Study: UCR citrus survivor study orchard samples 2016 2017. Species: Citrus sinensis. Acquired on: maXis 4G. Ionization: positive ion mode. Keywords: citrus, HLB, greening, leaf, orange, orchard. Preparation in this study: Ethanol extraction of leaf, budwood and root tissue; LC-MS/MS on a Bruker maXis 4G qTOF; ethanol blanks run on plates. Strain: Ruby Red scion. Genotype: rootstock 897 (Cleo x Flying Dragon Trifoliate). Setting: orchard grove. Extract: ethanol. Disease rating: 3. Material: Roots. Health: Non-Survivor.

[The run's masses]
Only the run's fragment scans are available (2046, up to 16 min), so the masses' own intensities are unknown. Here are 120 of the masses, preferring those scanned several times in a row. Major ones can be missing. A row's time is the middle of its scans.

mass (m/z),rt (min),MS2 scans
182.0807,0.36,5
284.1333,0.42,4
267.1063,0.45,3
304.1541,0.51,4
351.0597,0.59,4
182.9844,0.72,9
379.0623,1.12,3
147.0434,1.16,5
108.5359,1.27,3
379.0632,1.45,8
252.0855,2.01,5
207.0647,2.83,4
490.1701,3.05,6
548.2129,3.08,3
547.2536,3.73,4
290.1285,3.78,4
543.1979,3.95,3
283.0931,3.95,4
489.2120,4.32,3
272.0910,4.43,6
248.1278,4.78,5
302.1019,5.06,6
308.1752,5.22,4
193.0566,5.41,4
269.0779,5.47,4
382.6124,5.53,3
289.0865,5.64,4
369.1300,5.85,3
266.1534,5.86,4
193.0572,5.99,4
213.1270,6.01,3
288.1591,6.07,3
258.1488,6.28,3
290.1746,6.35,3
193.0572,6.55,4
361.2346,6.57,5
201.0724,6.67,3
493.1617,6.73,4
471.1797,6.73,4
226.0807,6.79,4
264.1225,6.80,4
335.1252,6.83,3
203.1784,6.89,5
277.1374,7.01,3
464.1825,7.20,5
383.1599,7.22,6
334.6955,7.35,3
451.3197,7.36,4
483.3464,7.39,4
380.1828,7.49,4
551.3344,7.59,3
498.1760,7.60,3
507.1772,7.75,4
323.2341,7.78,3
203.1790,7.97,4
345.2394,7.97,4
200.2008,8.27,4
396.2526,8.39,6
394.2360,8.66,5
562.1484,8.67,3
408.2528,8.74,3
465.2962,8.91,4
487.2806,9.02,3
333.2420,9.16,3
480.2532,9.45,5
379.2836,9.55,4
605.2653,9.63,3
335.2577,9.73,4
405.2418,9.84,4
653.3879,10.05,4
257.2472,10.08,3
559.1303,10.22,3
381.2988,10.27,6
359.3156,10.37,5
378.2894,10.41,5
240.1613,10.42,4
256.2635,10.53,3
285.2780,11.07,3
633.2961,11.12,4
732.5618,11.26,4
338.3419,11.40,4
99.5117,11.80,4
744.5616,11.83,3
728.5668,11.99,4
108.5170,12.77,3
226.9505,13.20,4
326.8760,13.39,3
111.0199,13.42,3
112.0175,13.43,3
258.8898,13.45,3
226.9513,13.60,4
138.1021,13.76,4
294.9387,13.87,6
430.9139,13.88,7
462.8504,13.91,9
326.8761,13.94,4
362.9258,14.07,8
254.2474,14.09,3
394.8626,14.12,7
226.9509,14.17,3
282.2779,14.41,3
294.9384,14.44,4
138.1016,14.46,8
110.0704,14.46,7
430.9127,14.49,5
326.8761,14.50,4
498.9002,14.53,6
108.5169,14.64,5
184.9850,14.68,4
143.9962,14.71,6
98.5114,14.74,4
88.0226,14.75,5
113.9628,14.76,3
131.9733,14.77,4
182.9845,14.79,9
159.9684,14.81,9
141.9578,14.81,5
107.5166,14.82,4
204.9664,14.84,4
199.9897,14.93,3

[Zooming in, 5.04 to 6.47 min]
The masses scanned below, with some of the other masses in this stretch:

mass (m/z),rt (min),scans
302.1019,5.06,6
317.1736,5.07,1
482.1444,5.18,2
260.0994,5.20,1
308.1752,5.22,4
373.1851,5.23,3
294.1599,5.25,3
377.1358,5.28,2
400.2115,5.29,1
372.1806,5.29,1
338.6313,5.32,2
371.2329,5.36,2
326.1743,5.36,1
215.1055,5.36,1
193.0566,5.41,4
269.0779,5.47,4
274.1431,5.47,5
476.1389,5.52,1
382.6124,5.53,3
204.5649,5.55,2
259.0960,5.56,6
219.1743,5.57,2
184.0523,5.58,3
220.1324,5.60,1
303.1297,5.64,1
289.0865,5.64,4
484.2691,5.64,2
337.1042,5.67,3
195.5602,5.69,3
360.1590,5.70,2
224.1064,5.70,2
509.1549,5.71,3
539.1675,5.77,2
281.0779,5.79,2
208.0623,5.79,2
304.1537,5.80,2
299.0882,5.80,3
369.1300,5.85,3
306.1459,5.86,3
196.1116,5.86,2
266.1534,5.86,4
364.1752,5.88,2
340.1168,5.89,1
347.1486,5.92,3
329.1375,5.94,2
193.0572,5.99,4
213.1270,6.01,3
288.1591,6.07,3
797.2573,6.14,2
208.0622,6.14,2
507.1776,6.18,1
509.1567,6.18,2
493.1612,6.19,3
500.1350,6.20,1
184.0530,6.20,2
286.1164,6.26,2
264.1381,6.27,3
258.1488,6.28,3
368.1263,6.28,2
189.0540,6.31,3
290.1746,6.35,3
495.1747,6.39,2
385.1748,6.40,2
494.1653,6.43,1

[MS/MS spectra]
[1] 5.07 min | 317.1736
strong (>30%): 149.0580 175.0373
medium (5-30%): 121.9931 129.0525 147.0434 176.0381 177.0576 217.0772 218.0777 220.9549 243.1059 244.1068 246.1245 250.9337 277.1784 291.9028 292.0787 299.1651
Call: Likely formula C19H24O4 ([M+H]+, ion C19H25O4+). Confidence 0.79.
Assigned peaks:
- 147.0434 = C9H7O2+
- 149.0580 = C9H9O2+
- 175.0373 = C10H7O3+
- 299.1651 = C19H23O3+ (loss of H2O)

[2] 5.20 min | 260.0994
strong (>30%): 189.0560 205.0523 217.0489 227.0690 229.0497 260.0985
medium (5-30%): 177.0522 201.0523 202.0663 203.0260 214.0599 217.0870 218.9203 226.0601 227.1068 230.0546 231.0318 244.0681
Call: The ion is C15H15O4+. What was isolated is the M+1 isotope of that ion.

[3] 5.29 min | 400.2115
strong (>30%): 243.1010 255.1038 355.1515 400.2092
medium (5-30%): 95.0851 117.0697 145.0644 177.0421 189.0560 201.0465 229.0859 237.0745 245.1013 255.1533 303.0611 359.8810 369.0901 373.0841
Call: Precursor loses C2H7N to 355.1515. Fragments with one fitting formula: 117.0697 C9H9+, 95.0851 C7H11+.

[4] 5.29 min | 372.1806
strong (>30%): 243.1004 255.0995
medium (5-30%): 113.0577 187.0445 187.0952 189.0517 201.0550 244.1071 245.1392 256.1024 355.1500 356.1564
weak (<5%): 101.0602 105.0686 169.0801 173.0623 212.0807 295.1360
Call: Likely formula C21H22O5 ([M+NH4]+, ion C21H26NO5+). Confidence 0.88.
Assigned peaks:
- 101.0602 = C5H9O2+
- 105.0686 = C8H9+
- 187.0952 = C9H15O4+
- 201.0550 = C12H9O3+
- 243.1004 = C15H15O3+
- 245.1392 = C12H21O5+
- 255.0995 = C16H15O3+
- 355.1500 = C21H23O5+ (loss of NH3)

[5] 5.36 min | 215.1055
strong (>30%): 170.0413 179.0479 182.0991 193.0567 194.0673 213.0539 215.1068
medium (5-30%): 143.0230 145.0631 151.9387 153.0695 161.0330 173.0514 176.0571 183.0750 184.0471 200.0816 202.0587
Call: Ion formula probably C14H15O2+. This scan alone may not settle the call. Much of the strong signal is not assigned to this ion.

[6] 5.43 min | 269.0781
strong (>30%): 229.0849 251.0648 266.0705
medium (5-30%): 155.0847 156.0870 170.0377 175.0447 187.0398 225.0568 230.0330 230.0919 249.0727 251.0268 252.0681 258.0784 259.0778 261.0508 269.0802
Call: Ion formula probably C14H14NaO4+.

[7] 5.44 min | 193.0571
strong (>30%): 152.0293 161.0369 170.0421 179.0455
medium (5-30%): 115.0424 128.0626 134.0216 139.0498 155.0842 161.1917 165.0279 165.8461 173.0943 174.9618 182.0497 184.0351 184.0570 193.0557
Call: Reads as calcium adduct ion (CaC6H17O2S+). Confidence 0.65.

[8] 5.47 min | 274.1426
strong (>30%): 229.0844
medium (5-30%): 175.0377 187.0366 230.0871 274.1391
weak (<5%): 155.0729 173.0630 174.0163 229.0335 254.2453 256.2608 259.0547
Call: Ion formula probably C16H20NO3+. This scan alone may not settle the call. Confidence 0.79.
Assigned peaks:
- 175.0377 = C10H7O3+ (loss of C6H13N)
- 187.0366 = C11H7O3+ (loss of C5H13N)
- 229.0844 = C14H13O3+ (loss of C2H7N)

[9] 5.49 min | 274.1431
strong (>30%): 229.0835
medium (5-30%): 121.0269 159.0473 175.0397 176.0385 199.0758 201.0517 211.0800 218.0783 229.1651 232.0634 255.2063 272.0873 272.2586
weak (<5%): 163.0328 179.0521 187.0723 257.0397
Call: Ion formula probably C16H20NO3+. Confidence 0.63.
Assigned peaks:
- 121.0269 = C7H5O2+
- 175.0397 = C10H7O3+ (loss of C6H13N)
- 199.0758 = C13H11O2+ (loss of C3H9NO)
- 218.0783 = C12H12NO3+ (loss of C4H8)
- 229.0835 = C14H13O3+ (loss of C2H7N)

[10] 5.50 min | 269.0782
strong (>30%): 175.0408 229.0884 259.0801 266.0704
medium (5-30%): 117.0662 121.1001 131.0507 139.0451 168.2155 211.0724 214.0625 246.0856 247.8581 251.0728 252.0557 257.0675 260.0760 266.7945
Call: The ion is C14H14NaO4+. This scan alone may not settle the call. Much of the strong signal is not assigned to this ion.

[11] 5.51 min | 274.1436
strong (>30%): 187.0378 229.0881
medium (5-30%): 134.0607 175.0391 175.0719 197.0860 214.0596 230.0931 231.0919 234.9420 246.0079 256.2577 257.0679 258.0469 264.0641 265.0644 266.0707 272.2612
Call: Ion formula probably C16H20NO3+.

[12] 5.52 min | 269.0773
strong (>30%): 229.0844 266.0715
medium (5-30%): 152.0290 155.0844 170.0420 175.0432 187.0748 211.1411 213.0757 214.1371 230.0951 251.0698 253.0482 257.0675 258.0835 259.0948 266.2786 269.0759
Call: Ion formula probably C14H14NaO4+. This scan alone may not settle the call. Much of the strong signal is not assigned to this ion.

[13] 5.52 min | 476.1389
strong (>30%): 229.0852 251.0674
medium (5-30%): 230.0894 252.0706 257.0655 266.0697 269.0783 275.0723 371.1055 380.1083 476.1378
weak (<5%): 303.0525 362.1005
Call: Unassigned.

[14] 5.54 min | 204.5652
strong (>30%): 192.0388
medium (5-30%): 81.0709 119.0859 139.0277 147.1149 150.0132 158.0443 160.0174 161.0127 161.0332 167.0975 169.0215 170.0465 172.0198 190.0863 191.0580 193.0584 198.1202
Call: Not annotated.

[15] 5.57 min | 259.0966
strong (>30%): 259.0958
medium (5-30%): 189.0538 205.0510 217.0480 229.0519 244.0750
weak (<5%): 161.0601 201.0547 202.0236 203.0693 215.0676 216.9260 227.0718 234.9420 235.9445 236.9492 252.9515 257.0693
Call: Likely formula C15H14O4 ([M+H]+, ion C15H15O4+).

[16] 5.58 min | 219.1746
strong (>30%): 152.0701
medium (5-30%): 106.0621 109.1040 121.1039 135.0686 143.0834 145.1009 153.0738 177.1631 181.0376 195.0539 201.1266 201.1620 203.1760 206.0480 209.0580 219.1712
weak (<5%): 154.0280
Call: Ion formula probably C15H23O+. Much of the strong signal is not assigned to this ion.

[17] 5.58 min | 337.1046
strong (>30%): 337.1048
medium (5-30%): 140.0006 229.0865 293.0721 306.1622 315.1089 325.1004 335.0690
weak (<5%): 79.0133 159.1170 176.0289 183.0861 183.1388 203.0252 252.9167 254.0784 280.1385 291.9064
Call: Ion formula probably C18H18NaO5+. This ion alone may not settle the call.

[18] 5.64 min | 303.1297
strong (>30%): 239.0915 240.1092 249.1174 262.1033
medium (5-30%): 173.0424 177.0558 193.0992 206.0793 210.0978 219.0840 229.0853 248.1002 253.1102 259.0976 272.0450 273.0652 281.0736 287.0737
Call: Not annotated.

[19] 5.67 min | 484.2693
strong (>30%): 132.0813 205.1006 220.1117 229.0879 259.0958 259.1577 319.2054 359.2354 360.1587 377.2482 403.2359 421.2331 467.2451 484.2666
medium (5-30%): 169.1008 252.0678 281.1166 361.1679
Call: Ion formula probably C28H38NO6+. This scan alone may not settle the call. Confidence 0.81.
Assigned peaks:
- 169.1008 = C13H13+
- 205.1006 = C16H13+
- 220.1117 = C16H14N+
- 259.0958 = C15H15O4+
- 281.1166 = C18H17O3+
- 319.2054 = C23H27O+
- 359.2354 = C26H31O+
- 377.2482 = C26H33O2+
- 421.2331 = C27H33O4+ (loss of CH5NO2)
- 484.2666 = C28H38NO6+ precursor

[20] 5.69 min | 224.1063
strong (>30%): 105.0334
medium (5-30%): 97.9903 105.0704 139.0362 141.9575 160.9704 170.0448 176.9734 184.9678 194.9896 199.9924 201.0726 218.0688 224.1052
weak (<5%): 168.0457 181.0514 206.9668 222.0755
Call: The ion is C15H14NO+. This scan alone may not settle the call. Confidence 0.98.
Assigned peaks:
- 105.0334 = C7H5O+
- 105.0704 = C8H9+
- 224.1052 = C15H14NO+ precursor

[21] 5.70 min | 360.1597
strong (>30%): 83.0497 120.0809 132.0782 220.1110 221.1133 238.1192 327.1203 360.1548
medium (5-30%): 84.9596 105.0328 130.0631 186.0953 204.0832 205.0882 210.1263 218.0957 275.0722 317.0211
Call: Likely formula C23H21NO3 ([M+H]+, ion C23H22NO3+).

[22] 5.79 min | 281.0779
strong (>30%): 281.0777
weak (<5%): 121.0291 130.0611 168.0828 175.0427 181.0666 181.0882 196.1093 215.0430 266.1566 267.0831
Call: Ion formula probably C15H14NaO4+. This scan alone may not settle the call.

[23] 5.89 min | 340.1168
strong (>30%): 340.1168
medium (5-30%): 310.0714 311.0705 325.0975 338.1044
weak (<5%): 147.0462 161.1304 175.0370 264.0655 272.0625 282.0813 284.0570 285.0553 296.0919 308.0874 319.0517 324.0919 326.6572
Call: Ion formula probably C19H18NO5+. This scan alone may not settle the call.

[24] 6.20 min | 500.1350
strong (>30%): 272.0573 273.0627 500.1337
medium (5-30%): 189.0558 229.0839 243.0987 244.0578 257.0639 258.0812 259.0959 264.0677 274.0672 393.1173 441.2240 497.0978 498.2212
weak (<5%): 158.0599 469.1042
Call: Likely formula C28H21NO8 ([M+H]+, ion C28H22NO8+). Confidence 0.91. Likely class: Quinolines and derivatives. This scan alone may not settle the call.
Assigned peaks:
- 158.0599 = C10H8NO+
- 229.0839 = C14H13O3+
- 243.0987 = C15H15O3+
- 244.0578 = C13H10NO4+
- 257.0639 = C11H13O7+
- 259.0959 = C15H15O4+
- 500.1337 = C28H22NO8+ precursor
Possible structures for C28H21NO8 [M+H]+ (probability):
- COc1cc(O)c2c(=O)c3ccc(O)c(OC4=CC(C)(C)Oc5ccc6ccc(=O)oc6c54)c3[nH]c2c1 (in silico) 0.06
- Cn1c2cc(O)cc(O)c2c(=O)c2ccc3c(c21)OCC(C)(C=Cc1c(O)ccc2ccc(=O)oc12)O3 (in silico) 0.04
- none of these 0.90

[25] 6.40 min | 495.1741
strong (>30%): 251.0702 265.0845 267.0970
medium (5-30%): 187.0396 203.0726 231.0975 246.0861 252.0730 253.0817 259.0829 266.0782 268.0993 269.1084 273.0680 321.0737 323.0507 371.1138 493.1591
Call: Candidate ion formulas, none certain: C26H27N2O8+, score 0.09.

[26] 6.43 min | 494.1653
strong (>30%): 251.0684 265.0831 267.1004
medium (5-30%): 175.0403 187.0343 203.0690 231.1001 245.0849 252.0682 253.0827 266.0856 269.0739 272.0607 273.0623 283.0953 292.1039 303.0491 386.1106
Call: Ion formula probably C23H28NO11+. Confidence 0.77.
Assigned peaks:
- 203.0690 = C12H11O3+
- 231.1001 = C14H15O3+
- 245.0849 = C7H17O9+
- 251.0684 = C16H11O3+
- 252.0682 = C8H14NO8+
- 253.0827 = C16H13O3+
- 265.0831 = C17H13O3+
- 267.1004 = C17H15O3+
- 272.0607 = C7H14NO10+
- 283.0953 = C17H15O4+
- 292.1039 = C11H18NO8+
- 303.0491 = C15H11O7+

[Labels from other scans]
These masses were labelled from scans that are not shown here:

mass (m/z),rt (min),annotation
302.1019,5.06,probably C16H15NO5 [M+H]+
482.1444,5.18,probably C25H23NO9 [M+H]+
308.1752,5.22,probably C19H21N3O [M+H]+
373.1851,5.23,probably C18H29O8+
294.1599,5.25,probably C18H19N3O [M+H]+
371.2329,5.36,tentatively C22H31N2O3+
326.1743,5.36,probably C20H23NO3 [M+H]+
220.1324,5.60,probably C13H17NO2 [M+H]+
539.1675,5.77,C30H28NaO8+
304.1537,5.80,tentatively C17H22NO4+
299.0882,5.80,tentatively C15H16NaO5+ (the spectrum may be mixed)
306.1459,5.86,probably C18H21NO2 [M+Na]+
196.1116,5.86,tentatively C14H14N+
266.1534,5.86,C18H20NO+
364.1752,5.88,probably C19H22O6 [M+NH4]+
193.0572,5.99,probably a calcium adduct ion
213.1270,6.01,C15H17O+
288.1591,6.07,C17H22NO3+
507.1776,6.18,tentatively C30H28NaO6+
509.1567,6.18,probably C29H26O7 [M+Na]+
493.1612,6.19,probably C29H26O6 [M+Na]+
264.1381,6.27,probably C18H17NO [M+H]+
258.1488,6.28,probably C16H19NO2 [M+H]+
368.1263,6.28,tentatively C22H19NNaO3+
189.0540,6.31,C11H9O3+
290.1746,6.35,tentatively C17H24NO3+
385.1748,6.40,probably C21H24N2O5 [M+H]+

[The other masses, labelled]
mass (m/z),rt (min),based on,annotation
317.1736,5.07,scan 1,probably C19H24O4 [M+H]+
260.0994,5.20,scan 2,perhaps an isotope peak of C15H15O4+
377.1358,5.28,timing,probably [M+Na]+ of the molecule that gives 372.1806 (C21H22O5)
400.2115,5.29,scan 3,no label
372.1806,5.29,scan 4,probably C21H22O5 [M+NH4]+
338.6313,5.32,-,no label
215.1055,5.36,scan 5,tentatively C14H15O2+ (the spectrum may be mixed)
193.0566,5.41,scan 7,probably a calcium adduct ion
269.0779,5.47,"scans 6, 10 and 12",tentatively C14H14NaO4+
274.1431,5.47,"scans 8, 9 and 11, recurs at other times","tentatively C16H20NO3+ (perhaps background, or a peak's tail)"
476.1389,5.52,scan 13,no label
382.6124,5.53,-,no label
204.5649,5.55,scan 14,no label
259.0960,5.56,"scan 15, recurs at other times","probably C15H14O4 [M+H]+ (perhaps background, or a peak's tail)"
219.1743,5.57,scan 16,tentatively C15H23O+ (the spectrum may be mixed)
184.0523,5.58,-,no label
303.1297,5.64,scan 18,no label
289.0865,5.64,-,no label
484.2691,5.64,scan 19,tentatively C28H38NO6+
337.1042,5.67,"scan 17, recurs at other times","tentatively C18H18NaO5+ (perhaps background, or a peak's tail)"
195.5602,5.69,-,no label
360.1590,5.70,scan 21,probably C23H21NO3 [M+H]+
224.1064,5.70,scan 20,probably C15H14NO+
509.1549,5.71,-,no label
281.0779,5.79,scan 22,tentatively C15H14NaO4+
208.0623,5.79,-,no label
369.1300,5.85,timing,probably [M+Na]+ of the molecule that gives 364.1752 (C19H22O6)
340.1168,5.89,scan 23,tentatively C19H18NO5+
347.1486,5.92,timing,probably [M+H]+ of the molecule that gives 364.1752 (C19H22O6)
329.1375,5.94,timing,probably [M+H-H2O]+ of the molecule that gives 364.1752 (C19H22O6)
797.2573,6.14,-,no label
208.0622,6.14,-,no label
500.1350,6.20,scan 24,probably C28H21NO8 [M+H]+
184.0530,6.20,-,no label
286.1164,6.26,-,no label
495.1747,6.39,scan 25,no label
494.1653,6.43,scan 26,tentatively C23H28NO11+

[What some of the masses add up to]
- At 5.29 min, 2 masses probably come from one molecule, C21H22O5: 372.1806 [M+NH4]+ and 377.1358 [M+Na]+.
- At 5.88 min, 4 masses probably come from one molecule, C19H22O6: 364.1752 [M+NH4]+, 347.1486 [M+H]+, 369.1300 [M+Na]+ and 329.1375 [M+H-H2O]+.